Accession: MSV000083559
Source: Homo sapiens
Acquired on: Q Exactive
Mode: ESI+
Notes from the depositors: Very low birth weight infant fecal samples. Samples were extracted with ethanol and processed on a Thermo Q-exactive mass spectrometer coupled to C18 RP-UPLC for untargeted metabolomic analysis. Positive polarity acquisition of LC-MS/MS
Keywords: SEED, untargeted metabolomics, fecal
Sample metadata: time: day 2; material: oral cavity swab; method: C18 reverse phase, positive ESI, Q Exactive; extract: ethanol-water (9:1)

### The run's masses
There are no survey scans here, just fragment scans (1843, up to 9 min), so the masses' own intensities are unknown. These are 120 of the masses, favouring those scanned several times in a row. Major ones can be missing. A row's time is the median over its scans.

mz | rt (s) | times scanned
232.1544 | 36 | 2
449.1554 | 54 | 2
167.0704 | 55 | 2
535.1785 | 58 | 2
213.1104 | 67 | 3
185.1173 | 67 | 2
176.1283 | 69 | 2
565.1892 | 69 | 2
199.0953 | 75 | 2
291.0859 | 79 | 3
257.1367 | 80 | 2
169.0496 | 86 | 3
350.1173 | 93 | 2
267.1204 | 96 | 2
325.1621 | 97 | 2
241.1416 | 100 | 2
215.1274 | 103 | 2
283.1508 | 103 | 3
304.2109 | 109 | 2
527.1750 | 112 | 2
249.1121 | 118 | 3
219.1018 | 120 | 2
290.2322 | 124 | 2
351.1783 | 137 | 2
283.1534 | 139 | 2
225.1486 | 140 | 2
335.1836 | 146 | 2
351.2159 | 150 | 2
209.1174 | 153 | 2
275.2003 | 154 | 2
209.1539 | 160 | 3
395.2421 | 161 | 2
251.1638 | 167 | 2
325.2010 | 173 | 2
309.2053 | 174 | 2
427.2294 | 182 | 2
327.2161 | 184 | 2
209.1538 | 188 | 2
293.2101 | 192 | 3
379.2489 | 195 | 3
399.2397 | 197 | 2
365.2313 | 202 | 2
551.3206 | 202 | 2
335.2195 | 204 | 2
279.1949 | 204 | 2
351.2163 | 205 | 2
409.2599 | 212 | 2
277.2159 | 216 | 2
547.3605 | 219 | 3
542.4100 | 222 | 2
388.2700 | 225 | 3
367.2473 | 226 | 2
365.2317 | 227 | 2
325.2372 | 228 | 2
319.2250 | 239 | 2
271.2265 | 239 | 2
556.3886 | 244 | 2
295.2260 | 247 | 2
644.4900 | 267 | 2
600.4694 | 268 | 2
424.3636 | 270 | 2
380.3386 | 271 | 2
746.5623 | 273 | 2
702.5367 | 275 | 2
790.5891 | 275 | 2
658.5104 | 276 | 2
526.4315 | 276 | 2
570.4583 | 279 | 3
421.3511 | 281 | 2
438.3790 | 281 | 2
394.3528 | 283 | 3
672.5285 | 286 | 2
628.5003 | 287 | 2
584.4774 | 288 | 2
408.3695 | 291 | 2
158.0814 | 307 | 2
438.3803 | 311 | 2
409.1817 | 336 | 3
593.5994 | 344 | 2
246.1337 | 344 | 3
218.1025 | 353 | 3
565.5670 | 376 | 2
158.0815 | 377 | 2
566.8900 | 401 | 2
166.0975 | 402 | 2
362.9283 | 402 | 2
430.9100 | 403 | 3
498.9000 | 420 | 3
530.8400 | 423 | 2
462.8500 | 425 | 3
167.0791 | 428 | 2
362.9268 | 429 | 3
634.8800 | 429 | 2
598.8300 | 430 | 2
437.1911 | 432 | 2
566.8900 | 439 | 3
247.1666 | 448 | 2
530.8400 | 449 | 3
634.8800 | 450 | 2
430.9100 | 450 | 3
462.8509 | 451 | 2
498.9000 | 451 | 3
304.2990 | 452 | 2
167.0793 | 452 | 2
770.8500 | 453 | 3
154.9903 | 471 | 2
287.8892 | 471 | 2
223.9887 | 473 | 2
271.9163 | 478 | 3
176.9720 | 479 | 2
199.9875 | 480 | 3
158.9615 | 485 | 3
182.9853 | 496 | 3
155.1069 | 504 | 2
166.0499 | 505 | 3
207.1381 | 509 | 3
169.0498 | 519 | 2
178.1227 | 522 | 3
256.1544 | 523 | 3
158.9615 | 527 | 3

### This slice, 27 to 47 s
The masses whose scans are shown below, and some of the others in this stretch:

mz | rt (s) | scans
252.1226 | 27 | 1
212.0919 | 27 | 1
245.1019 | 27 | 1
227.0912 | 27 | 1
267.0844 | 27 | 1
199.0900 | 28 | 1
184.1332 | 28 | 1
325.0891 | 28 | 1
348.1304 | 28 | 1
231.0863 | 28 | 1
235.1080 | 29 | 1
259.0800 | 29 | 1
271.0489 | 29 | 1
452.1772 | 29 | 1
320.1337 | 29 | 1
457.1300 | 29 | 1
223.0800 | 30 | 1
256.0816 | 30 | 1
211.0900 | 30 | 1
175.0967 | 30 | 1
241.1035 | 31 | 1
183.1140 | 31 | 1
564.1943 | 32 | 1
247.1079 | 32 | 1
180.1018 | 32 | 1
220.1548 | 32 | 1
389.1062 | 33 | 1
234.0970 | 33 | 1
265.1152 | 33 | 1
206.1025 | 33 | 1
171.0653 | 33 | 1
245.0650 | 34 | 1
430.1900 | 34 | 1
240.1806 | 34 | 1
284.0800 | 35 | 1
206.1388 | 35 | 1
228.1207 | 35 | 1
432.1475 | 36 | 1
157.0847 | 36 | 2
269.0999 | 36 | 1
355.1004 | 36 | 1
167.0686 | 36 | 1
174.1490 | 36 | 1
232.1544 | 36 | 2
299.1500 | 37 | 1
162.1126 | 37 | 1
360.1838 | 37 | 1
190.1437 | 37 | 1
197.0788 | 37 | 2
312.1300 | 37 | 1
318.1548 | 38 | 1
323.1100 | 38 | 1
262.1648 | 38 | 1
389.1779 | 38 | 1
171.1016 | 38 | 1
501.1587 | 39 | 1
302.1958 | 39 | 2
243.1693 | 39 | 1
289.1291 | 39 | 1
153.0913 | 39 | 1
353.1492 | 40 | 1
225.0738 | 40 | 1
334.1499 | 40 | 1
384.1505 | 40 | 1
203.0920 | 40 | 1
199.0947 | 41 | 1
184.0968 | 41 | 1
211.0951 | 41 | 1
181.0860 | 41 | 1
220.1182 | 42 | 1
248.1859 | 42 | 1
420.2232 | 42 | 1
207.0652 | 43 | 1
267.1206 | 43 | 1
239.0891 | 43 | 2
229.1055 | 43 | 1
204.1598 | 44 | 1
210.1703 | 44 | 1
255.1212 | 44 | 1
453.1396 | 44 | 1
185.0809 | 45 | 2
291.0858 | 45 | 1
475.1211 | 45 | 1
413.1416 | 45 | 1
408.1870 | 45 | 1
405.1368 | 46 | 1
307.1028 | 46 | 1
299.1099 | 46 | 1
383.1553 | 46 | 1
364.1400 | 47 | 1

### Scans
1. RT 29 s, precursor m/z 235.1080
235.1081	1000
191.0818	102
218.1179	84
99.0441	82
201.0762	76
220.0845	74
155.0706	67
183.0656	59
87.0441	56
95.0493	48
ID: C12H15N2O3+; most likely C12H14N2O3 as [M+H]+. No structure assigned.
Annotated peaks:
  235.1081 C12H15N2O3+ (precursor)
  220.0845 C11H12N2O3+•
  191.0818 C10H11N2O2+ (loss of C2H4O)
  155.0706 C8H11O3+ (loss of C4H4N2)
  99.0441 C5H7O2+ (loss of C7H8N2O)
  95.0493 C6H7O+ (loss of C6H8N2O2)
  87.0441 C4H7O2+ (loss of C8H8N2O)

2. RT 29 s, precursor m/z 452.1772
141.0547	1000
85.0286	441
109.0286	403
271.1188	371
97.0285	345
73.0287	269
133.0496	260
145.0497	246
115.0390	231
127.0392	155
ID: C18H30NO12+; most likely C18H26O12 as [M+NH4]+. No structure assigned.
Annotated peaks:
  271.1188 C13H19O6+ (loss of C5H11NO6)
  145.0497 C6H9O4+
  141.0547 C7H9O3+
  133.0496 C5H9O4+
  127.0392 C6H7O3+
  115.0390 C5H7O3+
  109.0286 C6H5O2+
  97.0285 C5H5O2+
  85.0286 C4H5O2+
  73.0287 C3H5O2+

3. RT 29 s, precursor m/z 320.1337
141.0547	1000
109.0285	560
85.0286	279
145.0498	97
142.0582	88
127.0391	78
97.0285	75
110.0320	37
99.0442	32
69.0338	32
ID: C13H22NO8+; most likely C13H18O8 as [M+NH4]+. No structure assigned. Class: Organooxygen compounds.
Annotated peaks:
  145.0498 C6H9O4+ (loss of C7H13NO4)
  141.0547 C7H9O3+ (loss of C6H13NO5)
  127.0391 C6H7O3+ (loss of C7H15NO5)
  109.0285 C6H5O2+
  97.0285 C5H5O2+
  85.0286 C4H5O2+
Structure candidates for C13H18O8 [M+NH4]+, most likely first:
  Methoxybenzenediol + O-Hex, COc1cc(O)ccc1OC1OC(CO)C(O)C(O)C1O: 26%
  COc1cc(O)cc(OC2OC(CO)C(O)C(O)C2O)c1: 13%
  Tachioside, COc1cc(OC2OC(CO)C(O)C(O)C2O)ccc1O: 12%
  COc1ccc(O)c(OC2OC(CO)C(O)C(O)C2O)c1: 7%
  COc1c(O)cccc1OC1OC(CO)C(O)C(O)C1O: 6%
  something else: 36%

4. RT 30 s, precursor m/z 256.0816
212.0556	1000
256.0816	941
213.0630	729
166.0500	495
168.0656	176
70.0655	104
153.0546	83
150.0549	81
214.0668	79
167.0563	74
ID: Tentative composition C11H14NO6+.
Annotated peaks:
  256.0816 C11H14NO6+ (precursor)
  213.0630 C9H11NO5+•
  212.0556 C9H10NO5+ (loss of C2H4O)
  168.0656 C8H10NO3+ (loss of C3H4O3)
  166.0500 C8H8NO3+ (loss of C3H6O3)
  153.0546 C8H9O3+ (loss of C3H5NO3)
  150.0549 C8H8NO2+ (loss of C3H6O4)
  70.0655 C4H8N+ (loss of C7H6O6)

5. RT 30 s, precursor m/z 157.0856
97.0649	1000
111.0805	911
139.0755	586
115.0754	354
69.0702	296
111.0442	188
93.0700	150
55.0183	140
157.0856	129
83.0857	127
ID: Composition C8H13O3+; not identified further.
Annotated peaks:
  157.0856 C8H13O3+ (precursor)
  139.0755 C8H11O2+ (loss of H2O)
  115.0754 C6H11O2+ (loss of C2H2O)
  111.0805 C7H11O+ (loss of CH2O2)
  111.0442 C6H7O2+ (loss of C2H6O)
  97.0649 C6H9O+ (loss of C2H4O2)
  93.0700 C7H9+ (loss of CH2O2 + H2O)
  83.0857 C6H11+ (loss of C2H2O3)
  69.0702 C5H9+ (loss of C3H4O3)
  55.0183 C3H3O+ (loss of C5H10O2)

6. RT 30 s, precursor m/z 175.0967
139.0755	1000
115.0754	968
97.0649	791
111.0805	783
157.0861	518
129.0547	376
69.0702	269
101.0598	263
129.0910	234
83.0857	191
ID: C8H15O4+; most likely C8H14O4 as [M+H]+. No structure assigned.
Annotated peaks:
  157.0861 C8H13O3+ (loss of H2O)
  139.0755 C8H11O2+ (loss of 2 H2O)
  129.0910 C7H13O2+ (loss of CH2O2)
  129.0547 C6H9O3+ (loss of C2H6O)
  115.0754 C6H11O2+ (loss of C2H4O2)
  111.0805 C7H11O+ (loss of CH2O2 + H2O)
  101.0598 C5H9O2+ (loss of C3H6O2)
  97.0649 C6H9O+ (loss of C2H6O3)
  83.0857 C6H11+ (loss of C2H4O4)
  69.0702 C5H9+ (loss of C3H6O4)

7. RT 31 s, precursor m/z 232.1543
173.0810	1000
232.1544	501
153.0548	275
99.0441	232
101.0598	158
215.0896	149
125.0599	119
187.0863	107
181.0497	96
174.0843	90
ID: Composition C11H22NO4+; not identified further.
Annotated peaks:
  232.1544 C11H22NO4+ (precursor)
  173.0810 C8H13O4+ (loss of C3H9N)
  125.0599 C7H9O2+
  101.0598 C5H9O2+ (loss of C6H13NO2)
  99.0441 C5H7O2+ (loss of C6H15NO2)

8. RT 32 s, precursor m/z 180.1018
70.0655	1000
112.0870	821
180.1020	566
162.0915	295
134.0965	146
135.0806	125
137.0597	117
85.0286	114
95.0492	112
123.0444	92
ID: Composition C10H14NO2+; not identified further.
Annotated peaks:
  180.1020 C10H14NO2+ (precursor)
  162.0915 C10H12NO+ (loss of H2O)
  137.0597 C8H9O2+ (loss of C2H5N)
  135.0806 C9H11O+ (loss of CH3NO)
  134.0965 C9H12N+ (loss of CH2O2)
  123.0444 C7H7O2+ (loss of C3H7N)
  95.0492 C6H7O+ (loss of C4H7NO)
  85.0286 C4H5O2+ (loss of C6H9N)
  70.0655 C4H8N+ (loss of C6H6O2)

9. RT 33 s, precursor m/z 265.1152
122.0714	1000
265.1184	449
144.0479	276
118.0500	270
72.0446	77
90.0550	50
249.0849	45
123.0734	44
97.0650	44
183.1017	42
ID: Fragments with one fitting formula: 118.0500 C4H8NO3+, 72.0446 C3H6NO+.

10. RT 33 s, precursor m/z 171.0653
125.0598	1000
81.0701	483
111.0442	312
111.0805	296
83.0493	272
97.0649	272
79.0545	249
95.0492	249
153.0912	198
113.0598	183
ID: Composition C8H11O4+; not identified further. May be an in-source fragment.
Annotated peaks:
  125.0598 C7H9O2+ (loss of CH2O2)
  113.0598 C6H9O2+ (loss of C2H2O2)
  111.0442 C6H7O2+ (loss of C2H4O2)
  97.0649 C6H9O+ (loss of C2H2O3)
  95.0492 C6H7O+ (loss of C2H4O3)
  83.0493 C5H7O+ (loss of C3H4O3)
  81.0701 C6H9+ (loss of C2H2O4)
  79.0545 C6H7+ (loss of C2H4O4)

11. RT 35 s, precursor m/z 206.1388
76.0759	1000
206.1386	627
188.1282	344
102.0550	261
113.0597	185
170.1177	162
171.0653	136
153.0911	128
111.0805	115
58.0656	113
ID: Composition C9H20NO4+; not identified further.
Annotated peaks:
  206.1386 C9H20NO4+ (precursor)
  188.1282 C9H18NO3+ (loss of H2O)
  170.1177 C9H16NO2+ (loss of 2 H2O)
  153.0911 C9H13O2+ (loss of 2 H2O + NH3)
  113.0597 C6H9O2+
  111.0805 C7H11O+
  102.0550 C4H8NO2+ (loss of C5H12O2)
  76.0759 C3H10NO+ (loss of C6H10O3)
  58.0656 C3H8N+ (loss of C6H12O4)

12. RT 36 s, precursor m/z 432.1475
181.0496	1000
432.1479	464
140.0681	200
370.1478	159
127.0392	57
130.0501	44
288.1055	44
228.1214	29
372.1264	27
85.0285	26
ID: Candidate ion formulas, none certain: C16H27NNaO11+, score 0.58. If right, neutral C16H27NO11, [M+Na]+. If C16H27NNaO11+: assigned product ions: 370.1478 C15H25NNaO8+, 288.1055 C10H19NNaO7+, 181.0496 C9H9O4+, 140.0681 C5H11NNaO2+, 130.0501 C5H8NO3+, 127.0392 C6H7O3+.

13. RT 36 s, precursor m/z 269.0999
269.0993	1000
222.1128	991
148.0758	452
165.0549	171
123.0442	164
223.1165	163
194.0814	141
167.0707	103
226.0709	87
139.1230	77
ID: Tentative composition C11H18NaO6+. This scan alone may not settle the call. Some main peaks are unassigned, so the spectrum may be mixed.

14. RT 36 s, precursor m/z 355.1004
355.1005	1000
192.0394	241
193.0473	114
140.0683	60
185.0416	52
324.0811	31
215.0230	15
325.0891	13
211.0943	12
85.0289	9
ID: C14H20NaO9+; most likely C14H20O9 as [M+Na]+. No structure assigned.
Annotated peaks:
  355.1005 C14H20NaO9+ (precursor)
  325.0891 C13H18NaO8+ (loss of CH2O)
  324.0811 C13H17NaO8+•
  211.0943 C9H16NaO4+ (loss of C5H4O5)
  193.0473 C8H10NaO4+ (loss of C6H10O5)
  192.0394 C8H9NaO4+•
  185.0416 C6H10NaO5+ (loss of C8H10O4)
Structure candidates for C14H20O9 [M+Na]+, most likely first:
  Leonuriside A, COc1cc(O)cc(OC)c1OC1OC(CO)C(O)C(O)C1O: 8%
  Koaburaside, COc1cc(OC2OC(CO)C(O)C(O)C2O)cc(OC)c1O: 5%
  something else: 87%

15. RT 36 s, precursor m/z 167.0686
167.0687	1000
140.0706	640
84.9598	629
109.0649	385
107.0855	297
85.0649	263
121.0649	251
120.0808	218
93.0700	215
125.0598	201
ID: Fragments with one fitting formula: 109.0649 C7H9O+, 107.0855 C8H11+, 93.0700 C7H9+, 85.0649 C5H9O+.

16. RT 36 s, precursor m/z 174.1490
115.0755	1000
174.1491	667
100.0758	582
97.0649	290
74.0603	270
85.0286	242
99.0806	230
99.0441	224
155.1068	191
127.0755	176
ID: Tentatively CC1(C)CC(O)CC(C)(C)N1O (C9H19NO2, [M+H]+).
Annotated peaks:
  174.1491 C9H20NO2+ (precursor)
  115.0755 C6H11O2+ (loss of C3H9N)
  100.0758 C5H10NO+ (loss of C4H10O)
  99.0806 C6H11O+ (loss of C3H9NO)
  97.0649 C6H9O+
  85.0286 C4H5O2+
  74.0603 C3H8NO+ (loss of C6H12O)
Structure candidates for C9H19NO2 [M+H]+, most likely first:
  CC1(C)CC(O)CC(C)(C)N1O: 53%
  3,3,7,7-tetramethyloxazepan-5-ol, CC1(C)CC(O)CC(C)(C)ON1: 3%
  something else: 44%

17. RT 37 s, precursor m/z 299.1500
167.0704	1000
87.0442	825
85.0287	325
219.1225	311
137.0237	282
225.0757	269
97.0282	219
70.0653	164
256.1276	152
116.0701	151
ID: Fragments with one fitting formula: 116.0701 C5H10NO2+, 87.0442 C4H7O2+, 85.0287 C4H5O2+, 70.0653 C4H8N+.

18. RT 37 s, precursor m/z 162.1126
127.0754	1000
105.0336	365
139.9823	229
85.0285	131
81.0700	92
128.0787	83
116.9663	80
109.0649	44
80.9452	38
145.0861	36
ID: C7H16NO3+; most likely C7H12O3 as [M+NH4]+. No structure assigned.
Annotated peaks:
  127.0754 C7H11O2+ (loss of H2O + NH3)
  109.0649 C7H9O+ (loss of 2 H2O + NH3)
  85.0285 C4H5O2+
  81.0700 C6H9+

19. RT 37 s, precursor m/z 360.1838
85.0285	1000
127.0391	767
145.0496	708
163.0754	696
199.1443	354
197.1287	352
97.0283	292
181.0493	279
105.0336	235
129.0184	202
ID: Fragments with one fitting formula: 127.0391 C6H7O3+, 85.0285 C4H5O2+.

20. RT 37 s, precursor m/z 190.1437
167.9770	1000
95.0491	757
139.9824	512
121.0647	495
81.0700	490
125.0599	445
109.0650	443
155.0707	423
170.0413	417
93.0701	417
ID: Tentative composition C9H20NO3+.
Annotated peaks:
  109.0650 C7H9O+
  95.0491 C6H7O+
  93.0701 C7H9+
  81.0700 C6H9+

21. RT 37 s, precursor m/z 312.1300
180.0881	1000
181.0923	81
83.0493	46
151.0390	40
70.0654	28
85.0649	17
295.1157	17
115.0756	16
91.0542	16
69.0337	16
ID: Tentatively N2,N2-Dimethylguanosine, CN(C)c1nc2c(ncn2C2OC(CO)C(O)C2O)c(=O)[nH]1 or a related isomer (C12H17N5O5, [M+H]+). Class: Purine nucleosides.
Annotated peaks:
  180.0881 C7H10N5O+ (loss of C5H8O4)
  83.0493 C5H7O+
Structure candidates for C12H17N5O5 [M+H]+, most likely first:
  N2,N2-Dimethylguanosine, CN(C)c1nc2c(ncn2C2OC(CO)C(O)C2O)c(=O)[nH]1: 27%
  CCNc1nc2c(=O)[nH]cnc2n1C1OC(CO)C(O)C1O: 4%
  something else: 69%

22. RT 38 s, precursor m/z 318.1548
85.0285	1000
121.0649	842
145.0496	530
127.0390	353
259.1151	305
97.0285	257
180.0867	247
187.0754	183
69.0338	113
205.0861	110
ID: Composition C14H24NO7+; not identified further.
Annotated peaks:
  205.0861 C12H13O3+
  187.0754 C12H11O2+
  180.0867 C6H14NO5+ (loss of C8H10O2)
  145.0496 C6H9O4+ (loss of C8H15NO3)
  127.0390 C6H7O3+ (loss of C8H17NO4)
  121.0649 C8H9O+ (loss of C6H15NO6)
  97.0285 C5H5O2+
  85.0285 C4H5O2+
  69.0338 C4H5O+

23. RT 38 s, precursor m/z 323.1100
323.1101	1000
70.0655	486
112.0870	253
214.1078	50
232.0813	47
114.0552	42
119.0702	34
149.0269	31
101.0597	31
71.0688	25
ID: Fragments with one fitting formula: 119.0702 C5H11O3+, 114.0552 C5H8NO2+, 70.0655 C4H8N+.

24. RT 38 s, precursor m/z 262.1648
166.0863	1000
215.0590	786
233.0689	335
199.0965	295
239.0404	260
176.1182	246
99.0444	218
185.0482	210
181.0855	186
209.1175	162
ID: Tentative composition C12H24NO5+. This scan alone may not settle the call.
Annotated peaks:
  209.1175 C12H17O3+ (loss of 2 H2O + NH3)
  199.0965 C10H15O4+
  181.0855 C10H13O3+
  166.0863 C9H12NO2+
  99.0444 C5H7O2+ (loss of C7H17NO3)

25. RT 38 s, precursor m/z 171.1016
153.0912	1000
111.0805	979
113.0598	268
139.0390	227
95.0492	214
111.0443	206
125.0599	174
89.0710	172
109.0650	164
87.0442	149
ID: C9H15O3+; most likely C9H14O3 as [M+H]+. No structure assigned.
Annotated peaks:
  153.0912 C9H13O2+ (loss of H2O)
  125.0599 C7H9O2+ (loss of C2H6O)
  113.0598 C6H9O2+ (loss of C3H6O)
  111.0805 C7H11O+ (loss of C2H4O2)
  111.0443 C6H7O2+ (loss of C3H8O)
  109.0650 C7H9O+ (loss of C2H6O2)
  95.0492 C6H7O+ (loss of C3H8O2)
  87.0442 C4H7O2+ (loss of C5H8O)
Structure candidates for C9H14O3 [M+H]+, most likely first:
  nonane-2,5,8-trione, CC(=O)CCC(=O)CCC(C)=O: 26%
  something else: 74%

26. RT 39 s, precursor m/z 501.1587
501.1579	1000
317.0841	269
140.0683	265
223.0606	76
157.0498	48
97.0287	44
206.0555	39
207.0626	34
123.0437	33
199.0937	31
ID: C20H30NaO13+; most likely C20H30O13 as [M+Na]+. No structure assigned. This scan alone may not settle the call.
Annotated peaks:
  501.1579 C20H30NaO13+ (precursor)
  317.0841 C11H18NaO9+ (loss of C9H12O4)
  223.0606 C11H11O5+
  207.0626 C9H12NaO4+
  206.0555 C9H11NaO4+•
  199.0937 C8H16NaO4+
  157.0498 C7H9O4+
  123.0437 C7H7O2+
  97.0287 C5H5O2+

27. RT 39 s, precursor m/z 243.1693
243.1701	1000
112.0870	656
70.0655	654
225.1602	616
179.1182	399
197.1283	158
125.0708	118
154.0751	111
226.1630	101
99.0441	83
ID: Precursor loses C2H6O to 197.1283. Fragments with one fitting formula: 70.0655 C4H8N+.

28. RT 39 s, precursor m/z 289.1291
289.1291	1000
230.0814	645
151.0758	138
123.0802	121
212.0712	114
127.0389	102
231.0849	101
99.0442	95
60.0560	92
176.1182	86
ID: C14H17N4O3+; most likely C14H16N4O3 as [M+H]+. No structure assigned. This scan alone may not settle the call.
Annotated peaks:
  289.1291 C14H17N4O3+ (precursor)
  230.0814 C13H12NO3+ (loss of CH5N3)
  212.0712 C13H10NO2+ (loss of CH7N3O)
  176.1182 C10H14N3+ (loss of C4H3NO3)
  151.0758 C9H11O2+ (loss of C5H6N4O)
  127.0389 C6H7O3+ (loss of C8H10N4)
  99.0442 C5H7O2+ (loss of C9H10N4O)
Structure candidates for C14H16N4O3 [M+H]+, most likely first:
  Piromidic acid, CCn1cc(C(=O)O)c(=O)c2cnc(N3CCCC3)nc21: 25%
  something else: 75%

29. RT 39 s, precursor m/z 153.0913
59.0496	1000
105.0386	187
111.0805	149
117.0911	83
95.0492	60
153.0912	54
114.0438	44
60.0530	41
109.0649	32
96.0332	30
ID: Comes out with scan 25, and together they fit one molecule, C9H14O3, as [M+H]+ there and [M+H-H2O]+ here. So this ion is probably C9H13O2+.
Annotated peaks:
  153.0912 C9H13O2+ (precursor)
  111.0805 C7H11O+ (loss of C2H2O)
  95.0492 C6H7O+ (loss of C3H6O)
  59.0496 C3H7O+ (loss of C6H6O)

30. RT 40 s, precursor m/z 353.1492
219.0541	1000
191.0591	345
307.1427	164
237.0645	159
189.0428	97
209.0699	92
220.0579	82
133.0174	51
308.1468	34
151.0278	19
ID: Candidate ion formulas, none certain: C12H25N4O6S+, score 0.23. Precursor loses CH2O2 to 307.1427.

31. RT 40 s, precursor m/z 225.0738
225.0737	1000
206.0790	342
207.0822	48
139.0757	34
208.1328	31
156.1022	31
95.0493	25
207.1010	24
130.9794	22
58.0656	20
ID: Tentative composition C9H14NaO5+. This scan alone may not settle the call.

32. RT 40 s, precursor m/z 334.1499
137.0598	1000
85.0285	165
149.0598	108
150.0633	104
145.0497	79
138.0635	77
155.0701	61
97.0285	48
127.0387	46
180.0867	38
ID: C14H20O8, [M+NH4]+: 2-Hydroxy-4-(2-hydroxyethyl)phenyl-beta-D-glucopyranoside or an isomer (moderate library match). OCCc1ccc(OC2OC(CO)C(O)C(O)C2O)c(O)c1.
Annotated peaks:
  180.0867 C6H14NO5+ (loss of C8H10O3)
  155.0701 C8H11O3+ (loss of C6H13NO5)
  145.0497 C6H9O4+ (loss of C8H15NO4)
  137.0598 C8H9O2+ (loss of C6H15NO6)
  127.0387 C6H7O3+
  85.0285 C4H5O2+

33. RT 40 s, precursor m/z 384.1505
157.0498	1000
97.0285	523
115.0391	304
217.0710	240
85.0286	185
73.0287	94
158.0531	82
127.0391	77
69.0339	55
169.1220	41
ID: C14H26NO11+; most likely C14H22O11 as [M+NH4]+. No structure assigned.
Annotated peaks:
  217.0710 C9H13O6+ (loss of C5H13NO5)
  169.1220 C10H17O2+
  157.0498 C7H9O4+
  127.0391 C6H7O3+
  115.0391 C5H7O3+
  97.0285 C5H5O2+
  85.0286 C4H5O2+
  73.0287 C3H5O2+
  69.0339 C4H5O+

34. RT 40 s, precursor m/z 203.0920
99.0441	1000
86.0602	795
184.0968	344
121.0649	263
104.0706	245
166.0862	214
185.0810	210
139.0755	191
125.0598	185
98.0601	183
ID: Tentative composition C9H15O5+. This scan alone may not settle the call.
Annotated peaks:
  185.0810 C9H13O4+ (loss of H2O)
  139.0755 C8H11O2+ (loss of CH2O2 + H2O)
  125.0598 C7H9O2+ (loss of C2H6O3)
  121.0649 C8H9O+
  99.0441 C5H7O2+ (loss of C4H8O3)

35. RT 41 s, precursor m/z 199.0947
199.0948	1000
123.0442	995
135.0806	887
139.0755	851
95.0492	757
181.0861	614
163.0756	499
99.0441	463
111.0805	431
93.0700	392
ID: Fragments with one fitting formula: 135.0806 C9H11O+, 93.0700 C7H9+.

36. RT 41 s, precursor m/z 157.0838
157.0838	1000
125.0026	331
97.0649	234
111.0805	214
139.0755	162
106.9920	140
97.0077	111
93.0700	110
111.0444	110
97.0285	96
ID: Fragments with one fitting formula: 111.0444 C6H7O2+, 97.0285 C5H5O2+.

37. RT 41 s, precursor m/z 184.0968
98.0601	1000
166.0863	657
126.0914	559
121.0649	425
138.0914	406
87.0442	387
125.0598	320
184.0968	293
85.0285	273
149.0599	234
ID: Composition C9H14NO3+; not identified further.
Annotated peaks:
  184.0968 C9H14NO3+ (precursor)
  166.0863 C9H12NO2+ (loss of H2O)
  149.0599 C9H9O2+ (loss of H2O + NH3)
  138.0914 C8H12NO+ (loss of CH2O2)
  126.0914 C7H12NO+ (loss of C2H2O2)
  125.0598 C7H9O2+ (loss of C2H5NO)
  121.0649 C8H9O+ (loss of CH5NO2)
  98.0601 C5H8NO+ (loss of C4H6O2)
  87.0442 C4H7O2+ (loss of C5H7NO)
  85.0285 C4H5O2+ (loss of C5H9NO)

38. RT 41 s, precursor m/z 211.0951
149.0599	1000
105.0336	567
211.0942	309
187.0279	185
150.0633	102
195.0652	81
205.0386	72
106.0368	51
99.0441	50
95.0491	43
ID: Tentatively 2-(2-Hydroxyethoxy)ethyl benzoate, O=C(OCCOCCO)c1ccccc1 or a related isomer (C11H14O4, [M+H]+). Class: Benzene and substituted derivatives.
Annotated peaks:
  211.0942 C11H15O4+ (precursor)
  195.0652 C10H11O4+ (loss of CH4)
  149.0599 C9H9O2+ (loss of C2H6O2)
  105.0336 C7H5O+ (loss of C4H10O3)
  99.0441 C5H7O2+ (loss of C6H8O2)
  95.0491 C6H7O+ (loss of C5H8O3)
Structure candidates for C11H14O4 [M+H]+, most likely first:
  2-(2-Hydroxyethoxy)ethyl benzoate, O=C(OCCOCCO)c1ccccc1: 42%
  something else: 58%

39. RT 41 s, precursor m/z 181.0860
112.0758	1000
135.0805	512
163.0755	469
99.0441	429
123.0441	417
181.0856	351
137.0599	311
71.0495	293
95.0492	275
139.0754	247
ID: C10H13O3+; most likely C10H12O3 as [M+H]+. No structure assigned. This scan alone may not settle the call.
Annotated peaks:
  181.0856 C10H13O3+ (precursor)
  163.0755 C10H11O2+ (loss of H2O)
  139.0754 C8H11O2+ (loss of C2H2O)
  137.0599 C8H9O2+ (loss of C2H4O)
  135.0805 C9H11O+ (loss of CH2O2)
  123.0441 C7H7O2+ (loss of C3H6O)
  99.0441 C5H7O2+ (loss of C5H6O)
  95.0492 C6H7O+ (loss of C4H6O2)
  71.0495 C4H7O+ (loss of C6H6O2)

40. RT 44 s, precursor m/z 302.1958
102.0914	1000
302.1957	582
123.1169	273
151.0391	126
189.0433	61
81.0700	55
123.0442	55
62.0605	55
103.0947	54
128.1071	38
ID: Likely CC1(C)CC(OC(=O)CCC(=O)O)CC(C)(C)N1CCO (C15H27NO5, [M+H]+).
Annotated peaks:
  302.1957 C15H28NO5+ (precursor)
  151.0391 C8H7O3+
  123.1169 C9H15+ (loss of C6H13NO5)
  123.0442 C7H7O2+
  102.0914 C5H12NO+
  81.0700 C6H9+
  62.0605 C2H8NO+
Structure candidates for C15H27NO5 [M+H]+, most likely first:
  CC1(C)CC(OC(=O)CCC(=O)O)CC(C)(C)N1CCO: 71%
  something else: 29%

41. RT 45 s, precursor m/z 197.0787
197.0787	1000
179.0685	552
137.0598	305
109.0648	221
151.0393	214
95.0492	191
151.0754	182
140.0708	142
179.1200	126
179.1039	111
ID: C8H14NaO4+; most likely C8H14O4 as [M+Na]+. No structure assigned.
Annotated peaks:
  197.0787 C8H14NaO4+ (precursor)
  179.0685 C8H12NaO3+ (loss of H2O)
  137.0598 C8H9O2+
  109.0648 C7H9O+
  95.0492 C6H7O+

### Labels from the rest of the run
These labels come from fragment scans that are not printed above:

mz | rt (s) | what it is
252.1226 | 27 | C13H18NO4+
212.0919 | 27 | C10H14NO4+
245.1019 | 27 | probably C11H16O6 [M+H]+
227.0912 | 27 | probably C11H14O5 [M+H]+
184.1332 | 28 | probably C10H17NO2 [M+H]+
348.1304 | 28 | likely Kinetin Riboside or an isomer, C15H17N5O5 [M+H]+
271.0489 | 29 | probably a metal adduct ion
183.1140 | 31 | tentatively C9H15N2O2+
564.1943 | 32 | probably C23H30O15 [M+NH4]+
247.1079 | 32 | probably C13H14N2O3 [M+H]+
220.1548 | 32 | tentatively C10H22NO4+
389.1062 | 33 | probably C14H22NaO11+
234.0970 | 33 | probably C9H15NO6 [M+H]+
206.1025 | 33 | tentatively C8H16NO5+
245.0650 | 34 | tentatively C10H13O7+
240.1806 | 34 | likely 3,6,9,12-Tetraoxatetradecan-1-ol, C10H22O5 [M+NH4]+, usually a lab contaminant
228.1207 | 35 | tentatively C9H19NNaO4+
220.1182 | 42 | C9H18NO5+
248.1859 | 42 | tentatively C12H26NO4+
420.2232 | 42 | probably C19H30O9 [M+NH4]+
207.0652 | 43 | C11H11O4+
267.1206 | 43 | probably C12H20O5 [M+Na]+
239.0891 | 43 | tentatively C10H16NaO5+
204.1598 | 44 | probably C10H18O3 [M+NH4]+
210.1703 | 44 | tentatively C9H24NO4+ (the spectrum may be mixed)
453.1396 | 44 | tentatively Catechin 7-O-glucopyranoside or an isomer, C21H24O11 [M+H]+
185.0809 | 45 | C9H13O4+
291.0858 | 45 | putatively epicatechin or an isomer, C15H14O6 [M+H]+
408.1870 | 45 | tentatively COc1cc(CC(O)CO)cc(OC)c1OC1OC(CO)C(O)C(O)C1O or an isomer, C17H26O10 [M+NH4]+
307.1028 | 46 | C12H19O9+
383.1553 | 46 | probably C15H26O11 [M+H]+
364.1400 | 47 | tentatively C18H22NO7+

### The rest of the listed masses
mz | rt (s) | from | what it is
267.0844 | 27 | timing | probably [M+Na]+ of the molecule that gives 245.1019 (C11H16O6)
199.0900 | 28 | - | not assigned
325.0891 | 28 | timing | probably [M+Na]+ of the molecule that gives 320.1337 (C13H18O8)
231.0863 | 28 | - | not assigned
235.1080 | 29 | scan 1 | probably C12H14N2O3 [M+H]+
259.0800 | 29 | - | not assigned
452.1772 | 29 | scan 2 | probably C18H26O12 [M+NH4]+
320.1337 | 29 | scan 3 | probably C13H18O8 [M+NH4]+
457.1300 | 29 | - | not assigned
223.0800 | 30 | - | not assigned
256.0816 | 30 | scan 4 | tentatively C11H14NO6+
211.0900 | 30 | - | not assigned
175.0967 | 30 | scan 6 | probably C8H14O4 [M+H]+
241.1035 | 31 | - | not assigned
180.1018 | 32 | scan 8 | C10H14NO2+
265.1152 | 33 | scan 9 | not assigned
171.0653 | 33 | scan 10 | C8H11O4+
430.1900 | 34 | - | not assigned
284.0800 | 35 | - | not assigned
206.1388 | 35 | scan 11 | C9H20NO4+
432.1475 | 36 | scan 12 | not assigned
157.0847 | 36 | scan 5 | C8H13O3+
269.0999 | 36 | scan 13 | tentatively C11H18NaO6+ (the spectrum may be mixed)
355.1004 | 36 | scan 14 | probably C14H20O9 [M+Na]+
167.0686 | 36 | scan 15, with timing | probably [M+Na]+ of the molecule that gives 162.1126 (C7H12O3)
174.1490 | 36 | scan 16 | tentatively CC1(C)CC(O)CC(C)(C)N1O, C9H19NO2 [M+H]+
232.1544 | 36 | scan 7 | C11H22NO4+
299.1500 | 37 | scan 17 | not assigned
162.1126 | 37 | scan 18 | probably C7H12O3 [M+NH4]+
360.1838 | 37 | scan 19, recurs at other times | not assigned (perhaps background, or a peak's tail)
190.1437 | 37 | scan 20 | tentatively C9H20NO3+
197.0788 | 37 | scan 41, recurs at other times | probably C8H14O4 [M+Na]+ (perhaps background, or a peak's tail)
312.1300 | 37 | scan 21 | tentatively N2,N2-Dimethylguanosine or an isomer, C12H17N5O5 [M+H]+
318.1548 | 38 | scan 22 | C14H24NO7+
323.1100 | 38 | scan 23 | not assigned
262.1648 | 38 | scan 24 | tentatively C12H24NO5+
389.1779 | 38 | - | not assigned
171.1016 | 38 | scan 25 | probably C9H14O3 [M+H]+
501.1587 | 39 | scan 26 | probably C20H30O13 [M+Na]+
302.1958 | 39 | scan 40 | likely CC1(C)CC(OC(=O)CCC(=O)O)CC(C)(C)N1CCO, C15H27NO5 [M+H]+, usually a lab contaminant
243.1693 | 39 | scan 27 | not assigned
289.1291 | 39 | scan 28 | probably C14H16N4O3 [M+H]+
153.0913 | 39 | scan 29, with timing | probably [M+H-H2O]+ of the molecule that gives 171.1016 (C9H14O3)
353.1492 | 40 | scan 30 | not assigned
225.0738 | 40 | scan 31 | tentatively C9H14NaO5+
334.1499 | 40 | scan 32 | tentatively 2-Hydroxy-4-(2-hydroxyethyl)phenyl-beta-D-glucopyranoside or an isomer, C14H20O8 [M+NH4]+
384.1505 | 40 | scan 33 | probably C14H22O11 [M+NH4]+
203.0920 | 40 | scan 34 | tentatively C9H15O5+
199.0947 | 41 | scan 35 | not assigned
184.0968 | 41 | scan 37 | C9H14NO3+
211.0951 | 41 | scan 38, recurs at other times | tentatively 2-(2-Hydroxyethoxy)ethyl benzoate or an isomer, C11H14O4 [M+H]+, usually a lab contaminant (perhaps background, or a peak's tail)
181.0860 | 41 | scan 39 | probably C10H12O3 [M+H]+
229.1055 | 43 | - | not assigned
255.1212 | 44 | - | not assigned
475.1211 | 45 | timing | probably [M+Na]+ of the molecule that gives 453.1396 (tentatively Catechin 7-O-glucopyranoside or an isomer)
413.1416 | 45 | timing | probably [M+Na]+ of the molecule that gives 408.1870 (tentatively COc1cc(CC(O)CO)cc(OC)c1OC1OC(CO)C(O)C(O)C1O or an isomer)
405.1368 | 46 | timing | probably [M+Na]+ of the molecule that gives 383.1553 (C15H26O11)
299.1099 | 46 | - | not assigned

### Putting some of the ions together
- At 27 s, 2 masses probably come from one molecule, C11H16O6: 245.1019 [M+H]+ and 267.0844 [M+Na]+.
- At 29 s, 2 masses probably come from one molecule, C13H18O8: 320.1337 [M+NH4]+ and 325.0891 [M+Na]+.
- At 37 s, 2 masses probably come from one molecule, C7H12O3: 162.1126 [M+NH4]+ and 167.0686 [M+Na]+.
- At 38 s, 2 masses probably come from one molecule, C9H14O3: 171.1016 [M+H]+ and 153.0913 [M+H-H2O]+.
- At 44 s, 2 masses probably come from one molecule, tentatively Catechin 7-O-glucopyranoside or an isomer (C21H24O11): 453.1396 [M+H]+ and 475.1211 [M+Na]+.
- At 45 s, 2 masses probably come from one molecule, tentatively COc1cc(CC(O)CO)cc(OC)c1OC1OC(CO)C(O)C(O)C1O or an isomer (C17H26O10): 408.1870 [M+NH4]+ and 413.1416 [M+Na]+.
- At 46 s, 2 masses probably come from one molecule, C15H26O11: 383.1553 [M+H]+ and 405.1368 [M+Na]+.